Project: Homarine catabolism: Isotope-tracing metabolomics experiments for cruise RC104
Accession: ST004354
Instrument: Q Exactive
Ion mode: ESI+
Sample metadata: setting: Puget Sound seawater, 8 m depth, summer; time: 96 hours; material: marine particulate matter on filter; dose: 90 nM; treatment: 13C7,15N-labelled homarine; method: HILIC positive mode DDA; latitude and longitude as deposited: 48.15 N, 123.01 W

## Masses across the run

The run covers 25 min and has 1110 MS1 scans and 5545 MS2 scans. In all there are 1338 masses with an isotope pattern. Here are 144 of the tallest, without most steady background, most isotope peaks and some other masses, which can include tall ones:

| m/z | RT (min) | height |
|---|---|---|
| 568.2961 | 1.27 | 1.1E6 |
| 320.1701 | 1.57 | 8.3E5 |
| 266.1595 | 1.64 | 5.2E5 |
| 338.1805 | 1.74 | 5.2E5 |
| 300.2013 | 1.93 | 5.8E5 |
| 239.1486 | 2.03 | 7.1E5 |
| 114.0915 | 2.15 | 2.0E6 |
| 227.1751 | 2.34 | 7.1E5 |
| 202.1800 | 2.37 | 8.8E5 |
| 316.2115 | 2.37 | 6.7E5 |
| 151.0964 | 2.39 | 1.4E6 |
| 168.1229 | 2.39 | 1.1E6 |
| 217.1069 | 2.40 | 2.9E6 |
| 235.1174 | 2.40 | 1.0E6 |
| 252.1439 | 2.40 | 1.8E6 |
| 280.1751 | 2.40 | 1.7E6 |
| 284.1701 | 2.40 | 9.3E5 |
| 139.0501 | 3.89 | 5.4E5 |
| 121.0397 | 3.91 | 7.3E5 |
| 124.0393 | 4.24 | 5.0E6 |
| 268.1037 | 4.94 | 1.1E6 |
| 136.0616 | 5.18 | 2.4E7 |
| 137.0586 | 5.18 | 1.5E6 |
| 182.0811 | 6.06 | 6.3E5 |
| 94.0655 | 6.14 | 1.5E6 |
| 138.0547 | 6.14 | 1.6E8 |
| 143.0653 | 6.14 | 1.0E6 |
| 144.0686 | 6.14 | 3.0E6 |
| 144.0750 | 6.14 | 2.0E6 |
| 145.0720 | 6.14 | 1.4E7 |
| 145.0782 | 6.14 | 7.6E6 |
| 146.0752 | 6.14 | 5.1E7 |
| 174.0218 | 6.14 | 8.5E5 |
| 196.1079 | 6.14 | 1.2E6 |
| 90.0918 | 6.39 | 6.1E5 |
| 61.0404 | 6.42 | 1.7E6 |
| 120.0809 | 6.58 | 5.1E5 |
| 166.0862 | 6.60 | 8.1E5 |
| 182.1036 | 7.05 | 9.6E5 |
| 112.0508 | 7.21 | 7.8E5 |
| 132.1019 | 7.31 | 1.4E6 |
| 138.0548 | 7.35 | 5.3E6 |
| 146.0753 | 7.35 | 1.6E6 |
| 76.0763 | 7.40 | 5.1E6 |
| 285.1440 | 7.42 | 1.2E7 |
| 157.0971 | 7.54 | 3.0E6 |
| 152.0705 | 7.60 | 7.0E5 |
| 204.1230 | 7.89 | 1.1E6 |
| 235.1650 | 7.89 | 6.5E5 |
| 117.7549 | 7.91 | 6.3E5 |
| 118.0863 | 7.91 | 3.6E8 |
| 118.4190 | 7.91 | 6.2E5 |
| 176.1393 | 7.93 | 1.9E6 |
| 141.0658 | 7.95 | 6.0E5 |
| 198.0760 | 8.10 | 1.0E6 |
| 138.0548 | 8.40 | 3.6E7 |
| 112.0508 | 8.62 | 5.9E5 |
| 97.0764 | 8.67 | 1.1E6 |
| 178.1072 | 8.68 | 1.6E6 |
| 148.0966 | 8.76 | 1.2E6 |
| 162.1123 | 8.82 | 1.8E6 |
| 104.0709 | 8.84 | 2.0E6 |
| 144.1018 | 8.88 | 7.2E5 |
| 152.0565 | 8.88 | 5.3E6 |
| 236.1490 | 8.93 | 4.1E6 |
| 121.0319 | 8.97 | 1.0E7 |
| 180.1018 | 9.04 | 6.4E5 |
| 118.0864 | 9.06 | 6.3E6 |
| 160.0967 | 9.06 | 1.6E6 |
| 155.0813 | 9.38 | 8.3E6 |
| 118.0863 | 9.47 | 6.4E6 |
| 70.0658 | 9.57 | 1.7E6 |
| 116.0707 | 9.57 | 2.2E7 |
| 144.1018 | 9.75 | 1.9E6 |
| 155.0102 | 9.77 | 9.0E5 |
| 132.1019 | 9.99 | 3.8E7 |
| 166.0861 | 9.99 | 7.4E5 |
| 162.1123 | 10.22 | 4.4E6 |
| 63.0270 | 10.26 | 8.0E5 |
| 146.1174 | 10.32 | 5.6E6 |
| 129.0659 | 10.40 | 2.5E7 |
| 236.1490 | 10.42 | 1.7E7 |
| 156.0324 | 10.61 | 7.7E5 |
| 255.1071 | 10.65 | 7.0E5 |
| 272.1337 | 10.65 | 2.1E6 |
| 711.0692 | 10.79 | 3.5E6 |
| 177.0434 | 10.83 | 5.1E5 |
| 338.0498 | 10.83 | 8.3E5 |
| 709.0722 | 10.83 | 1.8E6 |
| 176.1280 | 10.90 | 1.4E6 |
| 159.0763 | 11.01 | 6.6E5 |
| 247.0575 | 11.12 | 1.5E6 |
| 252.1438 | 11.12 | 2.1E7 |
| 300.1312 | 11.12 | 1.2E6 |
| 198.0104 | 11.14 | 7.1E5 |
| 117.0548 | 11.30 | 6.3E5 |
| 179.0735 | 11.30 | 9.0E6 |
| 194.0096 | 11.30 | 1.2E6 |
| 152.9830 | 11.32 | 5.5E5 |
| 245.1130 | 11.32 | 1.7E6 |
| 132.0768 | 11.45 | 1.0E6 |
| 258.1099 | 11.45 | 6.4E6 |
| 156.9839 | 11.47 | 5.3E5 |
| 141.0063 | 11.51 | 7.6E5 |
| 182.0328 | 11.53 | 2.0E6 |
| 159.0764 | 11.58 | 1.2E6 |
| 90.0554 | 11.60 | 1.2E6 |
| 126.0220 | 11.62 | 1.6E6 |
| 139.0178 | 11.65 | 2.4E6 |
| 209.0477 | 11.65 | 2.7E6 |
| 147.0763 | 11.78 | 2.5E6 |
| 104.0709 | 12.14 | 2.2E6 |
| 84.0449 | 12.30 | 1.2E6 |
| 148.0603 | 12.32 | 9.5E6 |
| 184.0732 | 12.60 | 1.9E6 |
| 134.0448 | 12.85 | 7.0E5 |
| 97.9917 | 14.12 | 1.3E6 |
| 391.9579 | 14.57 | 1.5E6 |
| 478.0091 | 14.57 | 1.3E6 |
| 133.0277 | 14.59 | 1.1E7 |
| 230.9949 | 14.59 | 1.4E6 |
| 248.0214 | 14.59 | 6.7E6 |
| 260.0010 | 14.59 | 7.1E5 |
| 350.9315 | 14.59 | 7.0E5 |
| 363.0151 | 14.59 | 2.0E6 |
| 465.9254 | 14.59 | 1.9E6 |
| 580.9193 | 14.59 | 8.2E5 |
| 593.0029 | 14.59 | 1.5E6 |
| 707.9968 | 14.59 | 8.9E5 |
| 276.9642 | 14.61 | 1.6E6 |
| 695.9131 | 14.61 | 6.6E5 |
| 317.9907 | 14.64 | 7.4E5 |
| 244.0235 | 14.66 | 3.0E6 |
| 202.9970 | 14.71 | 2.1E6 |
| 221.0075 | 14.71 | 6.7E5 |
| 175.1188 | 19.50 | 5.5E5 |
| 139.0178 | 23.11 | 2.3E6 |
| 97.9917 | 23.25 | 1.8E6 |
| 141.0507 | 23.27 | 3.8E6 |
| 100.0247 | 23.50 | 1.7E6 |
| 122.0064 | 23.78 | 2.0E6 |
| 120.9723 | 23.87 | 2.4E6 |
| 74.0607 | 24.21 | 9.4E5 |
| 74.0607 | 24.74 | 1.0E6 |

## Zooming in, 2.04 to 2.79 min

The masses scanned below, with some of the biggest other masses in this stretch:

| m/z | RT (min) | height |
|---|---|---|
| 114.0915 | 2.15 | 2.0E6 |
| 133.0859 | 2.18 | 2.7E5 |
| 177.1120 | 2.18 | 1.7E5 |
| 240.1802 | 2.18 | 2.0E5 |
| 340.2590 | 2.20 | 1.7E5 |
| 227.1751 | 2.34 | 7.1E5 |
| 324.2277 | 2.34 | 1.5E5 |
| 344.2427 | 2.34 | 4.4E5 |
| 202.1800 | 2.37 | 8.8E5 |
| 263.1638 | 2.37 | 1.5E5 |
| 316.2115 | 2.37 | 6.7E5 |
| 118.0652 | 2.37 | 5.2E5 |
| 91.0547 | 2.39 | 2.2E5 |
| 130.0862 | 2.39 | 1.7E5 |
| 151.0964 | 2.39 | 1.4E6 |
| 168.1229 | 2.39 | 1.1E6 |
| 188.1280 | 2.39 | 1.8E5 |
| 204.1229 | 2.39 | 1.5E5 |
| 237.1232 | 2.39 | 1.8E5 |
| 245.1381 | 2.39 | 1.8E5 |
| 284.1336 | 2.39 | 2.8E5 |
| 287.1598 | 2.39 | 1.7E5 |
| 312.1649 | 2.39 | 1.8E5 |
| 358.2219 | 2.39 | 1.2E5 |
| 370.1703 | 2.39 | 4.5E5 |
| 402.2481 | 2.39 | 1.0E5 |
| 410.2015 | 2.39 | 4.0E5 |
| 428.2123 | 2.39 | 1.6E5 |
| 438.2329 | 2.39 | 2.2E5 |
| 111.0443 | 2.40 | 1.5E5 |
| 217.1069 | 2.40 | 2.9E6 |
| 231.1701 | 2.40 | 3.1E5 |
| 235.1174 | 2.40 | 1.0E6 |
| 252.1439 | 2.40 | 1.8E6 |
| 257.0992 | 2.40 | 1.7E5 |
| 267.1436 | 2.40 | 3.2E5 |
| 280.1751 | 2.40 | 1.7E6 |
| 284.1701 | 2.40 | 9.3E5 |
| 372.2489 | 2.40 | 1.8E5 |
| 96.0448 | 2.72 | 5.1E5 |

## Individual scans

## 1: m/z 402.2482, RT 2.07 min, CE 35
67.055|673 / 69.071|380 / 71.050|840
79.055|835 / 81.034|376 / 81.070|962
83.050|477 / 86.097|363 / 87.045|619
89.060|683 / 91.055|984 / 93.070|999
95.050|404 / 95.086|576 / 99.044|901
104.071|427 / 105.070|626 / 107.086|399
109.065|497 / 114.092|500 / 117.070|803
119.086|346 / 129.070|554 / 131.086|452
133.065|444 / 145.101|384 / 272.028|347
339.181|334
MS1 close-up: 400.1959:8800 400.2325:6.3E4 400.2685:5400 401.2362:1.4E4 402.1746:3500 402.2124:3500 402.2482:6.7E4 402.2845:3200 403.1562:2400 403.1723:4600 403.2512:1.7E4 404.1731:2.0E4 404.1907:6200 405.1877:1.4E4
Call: Best ion formula, uncertain: C20H36NO7+.
Fragment ions: m/z 339.181 C18H27O6+; m/z 133.065 C9H9O+; m/z 131.086 C10H11+; m/z 129.070 C10H9+; m/z 119.086 C9H11+; m/z 117.070 C9H9+; m/z 114.092 C6H12NO+; m/z 109.065 C7H9O+; m/z 107.086 C8H11+; m/z 105.070 C8H9+; m/z 104.071 C4H10NO2+; m/z 99.044 C5H7O2+; m/z 95.086 C7H11+; m/z 95.050 C6H7O+; m/z 93.070 C7H9+; m/z 91.055 C7H7+; m/z 89.060 C4H9O2+; m/z 87.045 C4H7O2+; m/z 86.097 C5H12N+; m/z 83.050 C5H7O+; m/z 81.070 C6H9+; m/z 81.034 C5H5O+; m/z 79.055 C6H7+; m/z 71.050 C4H7O+; m/z 69.071 C5H9+; m/z 67.055 C5H7+

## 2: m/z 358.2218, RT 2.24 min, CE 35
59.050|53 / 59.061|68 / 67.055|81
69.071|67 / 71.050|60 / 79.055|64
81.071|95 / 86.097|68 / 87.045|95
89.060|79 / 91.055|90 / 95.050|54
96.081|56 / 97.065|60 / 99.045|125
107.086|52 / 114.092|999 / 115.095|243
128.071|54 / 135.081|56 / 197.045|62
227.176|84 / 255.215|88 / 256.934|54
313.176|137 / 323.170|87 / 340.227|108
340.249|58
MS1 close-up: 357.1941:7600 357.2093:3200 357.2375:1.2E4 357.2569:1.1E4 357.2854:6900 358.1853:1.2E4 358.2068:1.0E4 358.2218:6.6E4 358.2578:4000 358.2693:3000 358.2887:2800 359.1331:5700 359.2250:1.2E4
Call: Best ion formula, uncertain: C18H32NO6+.
Fragment ions: m/z 135.081 C9H11O+; m/z 128.071 C6H10NO2+; m/z 114.092 C6H12NO+; m/z 107.086 C8H11+; m/z 99.045 C5H7O2+; m/z 97.065 C6H9O+; m/z 96.081 C6H10N+; m/z 95.050 C6H7O+; m/z 91.055 C7H7+; m/z 89.060 C4H9O2+; m/z 87.045 C4H7O2+; m/z 86.097 C5H12N+; m/z 81.071 C6H9+; m/z 79.055 C6H7+; m/z 71.050 C4H7O+; m/z 69.071 C5H9+; m/z 67.055 C5H7+; m/z 59.050 C3H7O+

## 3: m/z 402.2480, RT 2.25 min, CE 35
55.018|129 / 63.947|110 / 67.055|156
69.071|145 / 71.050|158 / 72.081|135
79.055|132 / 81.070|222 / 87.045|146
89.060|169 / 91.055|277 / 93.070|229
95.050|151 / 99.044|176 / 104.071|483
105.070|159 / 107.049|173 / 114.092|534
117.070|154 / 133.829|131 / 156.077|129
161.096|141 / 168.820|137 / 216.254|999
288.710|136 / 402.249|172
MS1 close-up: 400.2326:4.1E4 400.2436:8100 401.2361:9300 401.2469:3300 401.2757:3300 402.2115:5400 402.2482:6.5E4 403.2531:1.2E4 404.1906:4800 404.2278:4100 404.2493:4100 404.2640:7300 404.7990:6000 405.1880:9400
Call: Best ion formula, uncertain: C20H36NO7+. A better scan would help confirm this.
Fragment ions: m/z 402.249 precursor; m/z 161.096 C11H13O+; m/z 117.070 C9H9+; m/z 114.092 C6H12NO+; m/z 107.049 C7H7O+; m/z 105.070 C8H9+; m/z 104.071 C4H10NO2+; m/z 99.044 C5H7O2+; m/z 95.050 C6H7O+; m/z 93.070 C7H9+; m/z 91.055 C7H7+; m/z 89.060 C4H9O2+; m/z 87.045 C4H7O2+; m/z 81.070 C6H9+; m/z 79.055 C6H7+; m/z 72.081 C4H10N+; m/z 71.050 C4H7O+; m/z 69.071 C5H9+; m/z 67.055 C5H7+; m/z 55.018 C3H3O+

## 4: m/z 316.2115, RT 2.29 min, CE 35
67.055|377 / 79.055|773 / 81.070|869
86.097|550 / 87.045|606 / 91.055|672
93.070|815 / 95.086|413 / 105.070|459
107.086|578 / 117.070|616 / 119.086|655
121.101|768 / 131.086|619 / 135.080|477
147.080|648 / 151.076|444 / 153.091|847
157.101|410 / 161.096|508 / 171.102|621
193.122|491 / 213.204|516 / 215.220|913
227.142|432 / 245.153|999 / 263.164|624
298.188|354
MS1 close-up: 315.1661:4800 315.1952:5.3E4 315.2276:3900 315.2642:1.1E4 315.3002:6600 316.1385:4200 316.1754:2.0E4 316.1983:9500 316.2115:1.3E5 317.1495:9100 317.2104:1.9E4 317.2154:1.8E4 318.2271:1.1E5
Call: Composition C16H30NO5+; not identified further.
Fragment ions: m/z 171.102 C9H15O3+; m/z 161.096 C11H13O+; m/z 157.101 C12H13+; m/z 153.091 C9H13O2+; m/z 151.076 C9H11O2+; m/z 147.080 C10H11O+; m/z 135.080 C9H11O+; m/z 131.086 C10H11+; m/z 121.101 C9H13+; m/z 119.086 C9H11+; m/z 117.070 C9H9+; m/z 107.086 C8H11+; m/z 105.070 C8H9+; m/z 95.086 C7H11+; m/z 93.070 C7H9+; m/z 91.055 C7H7+; m/z 87.045 C4H7O2+; m/z 81.070 C6H9+; m/z 79.055 C6H7+; m/z 67.055 C5H7+

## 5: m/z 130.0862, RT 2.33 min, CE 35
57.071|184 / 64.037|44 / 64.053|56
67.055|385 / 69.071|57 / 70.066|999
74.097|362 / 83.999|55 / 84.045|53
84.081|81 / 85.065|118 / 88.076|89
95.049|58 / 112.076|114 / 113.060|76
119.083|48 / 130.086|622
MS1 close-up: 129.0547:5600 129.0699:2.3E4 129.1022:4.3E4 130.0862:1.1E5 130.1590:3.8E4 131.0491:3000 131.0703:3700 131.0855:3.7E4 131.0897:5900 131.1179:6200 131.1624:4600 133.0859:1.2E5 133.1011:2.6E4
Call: Likely formula C6H11NO2 ([M+H]+, ion C6H12NO2+). A better scan would help confirm this.
Chance of each structure for C6H11NO2 [M+H]+: 7% 2-iminohexanoic acid, CCCCC(=N)C(=O)O; 6% 2-imino-3-methylpentanoic acid, CCC(C)C(=N)C(=O)O; 5% N-(2-methylpropyl)-2-oxoacetamide, CC(C)CNC(=O)C=O; 82% other
Fragment ions: m/z 130.086 precursor; m/z 113.060 C6H9O2+ (NH3 lost); m/z 112.076 C6H10NO+ (H2O lost); m/z 95.049 C6H7O+ (H2O + NH3 lost); m/z 88.076 C4H10NO+ (C2H2O lost); m/z 85.065 C5H9O+ (CH3NO lost); m/z 84.081 C5H10N+ (CH2O2 lost); m/z 84.045 C4H6NO+ (C2H6O lost); m/z 74.097 C4H12N+ (C2O2 lost); m/z 70.066 C4H8N+ (C2H4O2 lost); m/z 69.071 C5H9+ (CH3NO2 lost); m/z 67.055 C5H7+ (CH5NO2 lost); m/z 57.071 C4H9+ (C2H3NO2 lost)

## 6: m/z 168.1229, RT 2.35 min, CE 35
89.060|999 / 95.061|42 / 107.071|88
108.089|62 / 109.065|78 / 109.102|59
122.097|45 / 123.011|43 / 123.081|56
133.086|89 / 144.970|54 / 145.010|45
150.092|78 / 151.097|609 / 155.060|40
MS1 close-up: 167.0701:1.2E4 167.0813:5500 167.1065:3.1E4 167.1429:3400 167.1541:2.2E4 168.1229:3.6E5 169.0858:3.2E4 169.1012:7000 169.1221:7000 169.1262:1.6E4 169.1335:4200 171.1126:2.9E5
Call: Likely Triethylene glycol, OCCOCCOCCO (C6H14O4, [M+NH4]+). This ion alone may not settle the call.
Fragment ions: m/z 151.097 C6H15O4+ (NH3 lost); m/z 133.086 C6H13O3+ (H2O + NH3 lost); m/z 107.071 C4H11O3+ from *OCCOCCO; m/z 89.060 C4H9O2+ from *CCOCCO

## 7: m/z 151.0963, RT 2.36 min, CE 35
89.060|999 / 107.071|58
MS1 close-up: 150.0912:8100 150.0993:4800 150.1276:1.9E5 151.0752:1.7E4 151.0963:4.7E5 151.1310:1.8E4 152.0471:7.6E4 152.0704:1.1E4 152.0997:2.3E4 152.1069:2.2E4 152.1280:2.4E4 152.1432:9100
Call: Appears at about the same time as scan 6, and the two masses fit one molecule, C6H14O4, as [M+NH4]+ there and [M+H]+ here. Likely Triethylene glycol, OCCOCCOCCO (C6H14O4, [M+H]+). Class: Organooxygen compounds.
Chance of each structure for C6H14O4 [M+H]+: 80% Triethylene glycol, OCCOCCOCCO; 20% other
Fragment ions: m/z 107.071 C4H11O3+ (C2H4O lost); m/z 89.060 C4H9O2+ from *CCOCCO

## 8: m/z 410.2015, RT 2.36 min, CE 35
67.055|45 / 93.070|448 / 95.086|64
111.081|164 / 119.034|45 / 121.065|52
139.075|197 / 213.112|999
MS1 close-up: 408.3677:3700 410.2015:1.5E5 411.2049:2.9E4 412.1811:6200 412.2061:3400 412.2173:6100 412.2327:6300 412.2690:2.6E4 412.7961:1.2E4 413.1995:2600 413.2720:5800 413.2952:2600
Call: Formula only (level 4): C17H28O10, [M+NH4]+.
Fragment ions: m/z 213.112 C11H17O4+; m/z 139.075 C8H11O2+; m/z 121.065 C8H9O+; m/z 119.034 C4H7O4+; m/z 111.081 C7H11O+; m/z 95.086 C7H11+; m/z 93.070 C7H9+; m/z 67.055 C5H7+

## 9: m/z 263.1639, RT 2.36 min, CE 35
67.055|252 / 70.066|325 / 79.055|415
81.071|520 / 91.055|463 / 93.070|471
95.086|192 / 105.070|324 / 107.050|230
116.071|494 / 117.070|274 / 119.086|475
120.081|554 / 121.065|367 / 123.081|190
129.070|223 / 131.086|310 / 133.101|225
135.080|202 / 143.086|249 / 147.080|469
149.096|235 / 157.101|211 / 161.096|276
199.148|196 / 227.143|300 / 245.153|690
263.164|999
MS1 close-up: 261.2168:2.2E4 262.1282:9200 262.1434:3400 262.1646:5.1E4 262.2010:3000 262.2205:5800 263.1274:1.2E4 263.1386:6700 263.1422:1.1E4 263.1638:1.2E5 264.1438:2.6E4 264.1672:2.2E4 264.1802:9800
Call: Mass differences fit H2O to 245.153, 2 H2O to 227.143, CH2O2 + H2O to 199.148. Small ions: 161.096 C11H13O+, 157.101 C12H13+, 149.096 C10H13O+, 147.080 C10H11O+, 143.086 C11H11+, 135.080 C9H11O+, 133.101 C10H13+, 131.086 C10H11+, 129.070 C10H9+, 123.081 C8H11O+, 121.065 C8H9O+, 119.086 C9H11+, 117.070 C9H9+, 107.050 C7H7O+, 105.070 C8H9+, 95.086 C7H11+, 93.070 C7H9+, 91.055 C7H7+, 81.071 C6H9+, 79.055 C6H7+, 70.066 C4H8N+. Often a marker: 91.055 (benzyl or tropylium), 70.066 (proline immonium); isomers are possible. No confident formula. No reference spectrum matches.

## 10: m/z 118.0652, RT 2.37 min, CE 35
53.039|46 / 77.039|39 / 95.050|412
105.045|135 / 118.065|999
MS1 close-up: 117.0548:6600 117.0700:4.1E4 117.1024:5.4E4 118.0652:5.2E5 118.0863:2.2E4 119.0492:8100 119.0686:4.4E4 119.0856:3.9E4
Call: Best ion formula, uncertain: C8H8N+.

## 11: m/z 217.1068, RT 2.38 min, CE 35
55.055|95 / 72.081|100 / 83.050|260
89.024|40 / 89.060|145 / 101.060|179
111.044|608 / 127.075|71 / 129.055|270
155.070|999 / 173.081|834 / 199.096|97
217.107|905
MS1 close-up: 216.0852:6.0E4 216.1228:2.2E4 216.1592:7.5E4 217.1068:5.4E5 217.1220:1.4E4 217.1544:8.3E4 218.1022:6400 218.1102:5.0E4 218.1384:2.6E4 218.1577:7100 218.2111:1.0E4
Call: [M+H]+ of C10H16O5; best candidate, uncertain: Lactone G (AA-DEG), O=C1CCCCC(=O)OCCOCCO1.
Chance of each structure for C10H16O5 [M+H]+: 62% Lactone G (AA-DEG), O=C1CCCCC(=O)OCCOCCO1; 38% other
Fragment ions: m/z 217.107 precursor; m/z 199.096 C10H15O4+ (H2O lost); m/z 173.081 C8H13O4+ (C2H4O lost); m/z 155.070 C8H11O3+ (C2H6O2 lost); m/z 129.055 C6H9O3+ (C4H8O2 lost); m/z 127.075 C7H11O2+ (C3H6O3 lost); m/z 111.044 C6H7O2+; m/z 101.060 C5H9O2+; m/z 89.060 C4H9O2+; m/z 89.024 C3H5O3+; m/z 83.050 C5H7O+; m/z 55.055 C4H7+

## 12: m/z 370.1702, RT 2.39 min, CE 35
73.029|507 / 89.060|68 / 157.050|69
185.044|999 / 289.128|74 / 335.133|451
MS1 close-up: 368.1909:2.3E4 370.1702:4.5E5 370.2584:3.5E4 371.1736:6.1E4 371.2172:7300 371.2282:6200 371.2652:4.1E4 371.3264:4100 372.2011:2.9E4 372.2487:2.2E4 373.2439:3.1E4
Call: Likely formula C14H24O10 ([M+NH4]+, ion C14H28NO10+).
Fragment ions: m/z 185.044 C8H9O5+; m/z 157.050 C7H9O4+; m/z 89.060 C4H9O2+; m/z 73.029 C3H5O2+

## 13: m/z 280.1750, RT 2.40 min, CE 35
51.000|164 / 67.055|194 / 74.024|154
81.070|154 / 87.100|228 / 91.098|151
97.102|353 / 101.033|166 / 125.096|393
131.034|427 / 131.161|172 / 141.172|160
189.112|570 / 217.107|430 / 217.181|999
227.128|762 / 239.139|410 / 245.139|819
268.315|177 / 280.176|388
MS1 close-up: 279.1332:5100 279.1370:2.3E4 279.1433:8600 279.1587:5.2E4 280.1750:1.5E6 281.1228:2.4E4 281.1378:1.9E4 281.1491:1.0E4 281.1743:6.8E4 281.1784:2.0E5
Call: Best ion formula, uncertain: C12H26NO6+.
Fragment ions: m/z 280.176 precursor; m/z 245.139 C12H21O5+ (H2O + NH3 lost); m/z 227.128 C12H19O4+ (2 H2O + NH3 lost); m/z 217.107 C10H17O5+; m/z 189.112 C9H17O4+ (C3H9NO2 lost); m/z 131.034 C5H7O4+; m/z 125.096 C8H13O+; m/z 97.102 C7H13+; m/z 81.070 C6H9+; m/z 74.024 C2H4NO2+; m/z 67.055 C5H7+

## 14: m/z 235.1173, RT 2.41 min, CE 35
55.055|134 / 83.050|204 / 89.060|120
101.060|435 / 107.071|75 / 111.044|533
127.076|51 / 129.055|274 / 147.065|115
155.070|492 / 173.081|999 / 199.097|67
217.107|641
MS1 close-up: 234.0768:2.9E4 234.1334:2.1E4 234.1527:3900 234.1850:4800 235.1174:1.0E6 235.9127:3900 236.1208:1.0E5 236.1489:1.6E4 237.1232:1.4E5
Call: [M+H]+ of C10H18O6; best candidate, uncertain: 6-[2-(2-hydroxyethoxy)ethoxy]-6-oxohexanoic acid, O=C(O)CCCCC(=O)OCCOCCO.
Chance of each structure for C10H18O6 [M+H]+: 53% 6-[2-(2-hydroxyethoxy)ethoxy]-6-oxohexanoic acid, O=C(O)CCCCC(=O)OCCOCCO; 18% bis(2-hydroxyethyl) hexanedioate, O=C(CCCCC(=O)OCCO)OCCO; 29% other
Fragment ions: m/z 217.107 C10H17O5+ (H2O lost); m/z 199.097 C10H15O4+ (2 H2O lost); m/z 173.081 C8H13O4+ (C2H6O2 lost); m/z 155.070 C8H11O3+; m/z 147.065 C6H11O4+ (C4H8O2 lost); m/z 129.055 C6H9O3+; m/z 127.076 C7H11O2+; m/z 111.044 C6H7O2+; m/z 107.071 C4H11O3+; m/z 101.060 C5H9O2+; m/z 89.060 C4H9O2+; m/z 83.050 C5H7O+; m/z 55.055 C4H7+

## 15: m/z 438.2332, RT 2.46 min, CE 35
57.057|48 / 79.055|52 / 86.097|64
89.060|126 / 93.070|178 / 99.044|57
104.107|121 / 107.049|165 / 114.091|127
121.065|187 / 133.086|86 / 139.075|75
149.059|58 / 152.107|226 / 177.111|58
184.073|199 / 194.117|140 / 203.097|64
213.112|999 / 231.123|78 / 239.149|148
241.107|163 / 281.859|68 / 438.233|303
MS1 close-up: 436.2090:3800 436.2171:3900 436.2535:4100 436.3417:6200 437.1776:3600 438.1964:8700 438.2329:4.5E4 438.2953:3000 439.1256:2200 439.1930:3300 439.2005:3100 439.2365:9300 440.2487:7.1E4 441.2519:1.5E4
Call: Best ion formula, uncertain: C19H36NO10+. This spectrum alone may not be enough to confirm it.
Fragment ions: m/z 438.233 precursor; m/z 239.149 C10H23O6+; m/z 231.123 C11H19O5+; m/z 213.112 C11H17O4+; m/z 194.117 C11H16NO2+; m/z 152.107 C9H14NO+; m/z 149.059 C9H9O2+; m/z 139.075 C8H11O2+; m/z 133.086 C6H13O3+; m/z 121.065 C8H9O+; m/z 107.049 C7H7O+; m/z 99.044 C5H7O2+; m/z 93.070 C7H9+; m/z 89.060 C4H9O2+; m/z 79.055 C6H7+

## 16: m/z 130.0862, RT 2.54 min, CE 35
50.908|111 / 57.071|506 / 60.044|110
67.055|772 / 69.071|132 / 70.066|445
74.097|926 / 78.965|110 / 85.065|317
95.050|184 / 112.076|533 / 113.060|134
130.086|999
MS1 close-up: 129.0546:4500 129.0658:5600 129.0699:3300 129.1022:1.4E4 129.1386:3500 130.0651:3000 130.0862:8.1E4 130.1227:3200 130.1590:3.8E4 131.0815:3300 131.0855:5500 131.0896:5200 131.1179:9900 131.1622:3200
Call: Composition C6H12NO2+; not identified further.
Fragment ions: m/z 130.086 precursor; m/z 113.060 C6H9O2+ (NH3 lost); m/z 112.076 C6H10NO+ (H2O lost); m/z 95.050 C6H7O+ (H2O + NH3 lost); m/z 85.065 C5H9O+ (CH3NO lost); m/z 74.097 C4H12N+ (C2O2 lost); m/z 70.066 C4H8N+ (C2H4O2 lost); m/z 69.071 C5H9+ (CH3NO2 lost); m/z 67.055 C5H7+ (CH5NO2 lost); m/z 60.044 C2H6NO+ (C4H6O lost); m/z 57.071 C4H9+ (C2H3NO2 lost)

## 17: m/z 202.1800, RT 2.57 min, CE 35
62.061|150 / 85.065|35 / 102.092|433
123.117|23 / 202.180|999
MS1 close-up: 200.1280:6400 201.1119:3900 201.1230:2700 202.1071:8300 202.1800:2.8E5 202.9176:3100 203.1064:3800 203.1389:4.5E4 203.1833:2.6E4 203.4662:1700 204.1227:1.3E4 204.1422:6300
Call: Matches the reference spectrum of 4-Hydroxy-1-(2-hydroxyethyl)-2,2,6,6-tetramethylpiperidine. Formula C11H23NO2, ion [M+H]+, structure CC1(C)CC(O)CC(C)(C)N1CCO.
Fragment ions: m/z 202.180 precursor; m/z 123.117 C9H15+; m/z 102.092 C5H12NO+; m/z 85.065 C5H9O+; m/z 62.061 C2H8NO+

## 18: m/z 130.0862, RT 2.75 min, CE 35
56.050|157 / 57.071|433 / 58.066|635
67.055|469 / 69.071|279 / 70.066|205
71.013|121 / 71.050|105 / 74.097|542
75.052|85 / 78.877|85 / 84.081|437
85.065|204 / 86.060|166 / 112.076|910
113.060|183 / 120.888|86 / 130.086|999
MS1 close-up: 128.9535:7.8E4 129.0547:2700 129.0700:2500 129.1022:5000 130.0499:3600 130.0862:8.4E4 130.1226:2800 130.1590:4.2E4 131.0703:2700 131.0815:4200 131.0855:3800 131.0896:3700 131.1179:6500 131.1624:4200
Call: Composition C6H12NO2+; not identified further.
Fragment ions: m/z 130.086 precursor; m/z 113.060 C6H9O2+ (NH3 lost); m/z 112.076 C6H10NO+ (H2O lost); m/z 86.060 C4H8NO+ (C2H4O lost); m/z 85.065 C5H9O+ (CH3NO lost); m/z 84.081 C5H10N+ (CH2O2 lost); m/z 74.097 C4H12N+ (C2O2 lost); m/z 71.050 C4H7O+ (C2H5NO lost); m/z 71.013 C3H3O2+ (C3H9N lost); m/z 70.066 C4H8N+ (C2H4O2 lost); m/z 69.071 C5H9+ (CH3NO2 lost); m/z 67.055 C5H7+ (CH5NO2 lost); m/z 58.066 C3H8N+ (C3H4O2 lost); m/z 57.071 C4H9+ (C2H3NO2 lost); m/z 56.050 C3H6N+ (C3H6O2 lost)

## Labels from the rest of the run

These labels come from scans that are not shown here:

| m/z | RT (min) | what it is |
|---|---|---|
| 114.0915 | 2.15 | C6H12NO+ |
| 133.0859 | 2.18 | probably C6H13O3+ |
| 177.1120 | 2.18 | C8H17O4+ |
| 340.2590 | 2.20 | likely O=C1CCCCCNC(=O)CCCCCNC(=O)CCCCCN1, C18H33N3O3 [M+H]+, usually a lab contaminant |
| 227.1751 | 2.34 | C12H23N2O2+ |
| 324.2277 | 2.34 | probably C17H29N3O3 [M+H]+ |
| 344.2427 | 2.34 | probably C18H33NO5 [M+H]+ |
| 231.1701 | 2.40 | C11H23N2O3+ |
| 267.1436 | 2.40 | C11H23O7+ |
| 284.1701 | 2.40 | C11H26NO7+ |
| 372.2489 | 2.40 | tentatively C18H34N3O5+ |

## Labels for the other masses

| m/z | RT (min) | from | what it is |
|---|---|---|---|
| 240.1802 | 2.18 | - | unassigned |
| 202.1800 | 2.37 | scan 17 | putatively 4-Hydroxy-1-(2-hydroxyethyl)-2,2,6,6-tetramethylpiperidine, C11H23NO2 [M+H]+, usually a lab contaminant |
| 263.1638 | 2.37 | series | likely a PEG-type polymer or detergent, in a series 44.026 Da apart in neutral mass |
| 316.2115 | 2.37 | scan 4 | C16H30NO5+ |
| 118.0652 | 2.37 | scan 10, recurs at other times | tentatively C8H8N+ (perhaps background, or a peak's tail) |
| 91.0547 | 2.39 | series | likely a PEG-type polymer or detergent, in a series 44.026 Da apart in neutral mass |
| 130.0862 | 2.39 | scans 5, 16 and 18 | probably C6H11NO2 [M+H]+ |
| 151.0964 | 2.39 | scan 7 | likely Triethylene glycol, C6H14O4 [M+H]+, usually a lab contaminant |
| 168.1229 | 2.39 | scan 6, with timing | probably [M+NH4]+ of the molecule that gives 151.0964 (likely Triethylene glycol), usually a lab contaminant |
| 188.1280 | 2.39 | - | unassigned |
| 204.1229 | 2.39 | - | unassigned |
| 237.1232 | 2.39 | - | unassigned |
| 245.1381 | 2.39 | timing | probably an in-source fragment of the molecule that gives 280.1751 (tentatively C12H26NO6+) |
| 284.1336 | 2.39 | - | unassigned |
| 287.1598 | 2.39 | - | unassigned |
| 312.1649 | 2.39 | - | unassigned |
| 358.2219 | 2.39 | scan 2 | tentatively C18H32NO6+ |
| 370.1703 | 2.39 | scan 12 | probably C14H24O10 [M+NH4]+ |
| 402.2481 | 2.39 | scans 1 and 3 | tentatively C20H36NO7+ |
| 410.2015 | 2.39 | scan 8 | probably C17H28O10 [M+NH4]+ |
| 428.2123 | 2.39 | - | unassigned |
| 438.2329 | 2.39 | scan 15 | tentatively C19H36NO10+ |
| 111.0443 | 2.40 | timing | probably an in-source fragment of the molecule that gives 217.1069 (tentatively Lactone G (AA-DEG)), usually a lab contaminant |
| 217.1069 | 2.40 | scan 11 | tentatively Lactone G (AA-DEG), C10H16O5 [M+H]+, usually a lab contaminant |
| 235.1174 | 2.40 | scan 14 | tentatively 6-[2-(2-hydroxyethoxy)ethoxy]-6-oxohexanoic acid, C10H18O6 [M+H]+, usually a lab contaminant |
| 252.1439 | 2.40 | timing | probably [M+NH4]+ of the molecule that gives 235.1174 (C10H18O6), usually a lab contaminant |
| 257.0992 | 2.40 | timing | probably [M+Na]+ of the molecule that gives 235.1174 (C10H18O6), usually a lab contaminant |
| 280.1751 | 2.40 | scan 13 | tentatively C12H26NO6+ |
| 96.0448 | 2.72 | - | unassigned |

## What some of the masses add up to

- At 2.39 min, 2 masses probably come from one molecule, likely Triethylene glycol (C6H14O4), usually a lab contaminant: 151.0964 [M+H]+ and 168.1229 [M+NH4]+.
- At 2.40 min, 2 masses probably come from one molecule, tentatively Lactone G (AA-DEG) (C10H16O5), usually a lab contaminant: 217.1069 [M+H]+ and 111.0443 fragment.
- At 2.40 min, 3 masses probably come from one molecule, tentatively 6-[2-(2-hydroxyethoxy)ethoxy]-6-oxohexanoic acid (C10H18O6), usually a lab contaminant: 235.1174 [M+H]+, 257.0992 [M+Na]+ and 252.1439 [M+NH4]+.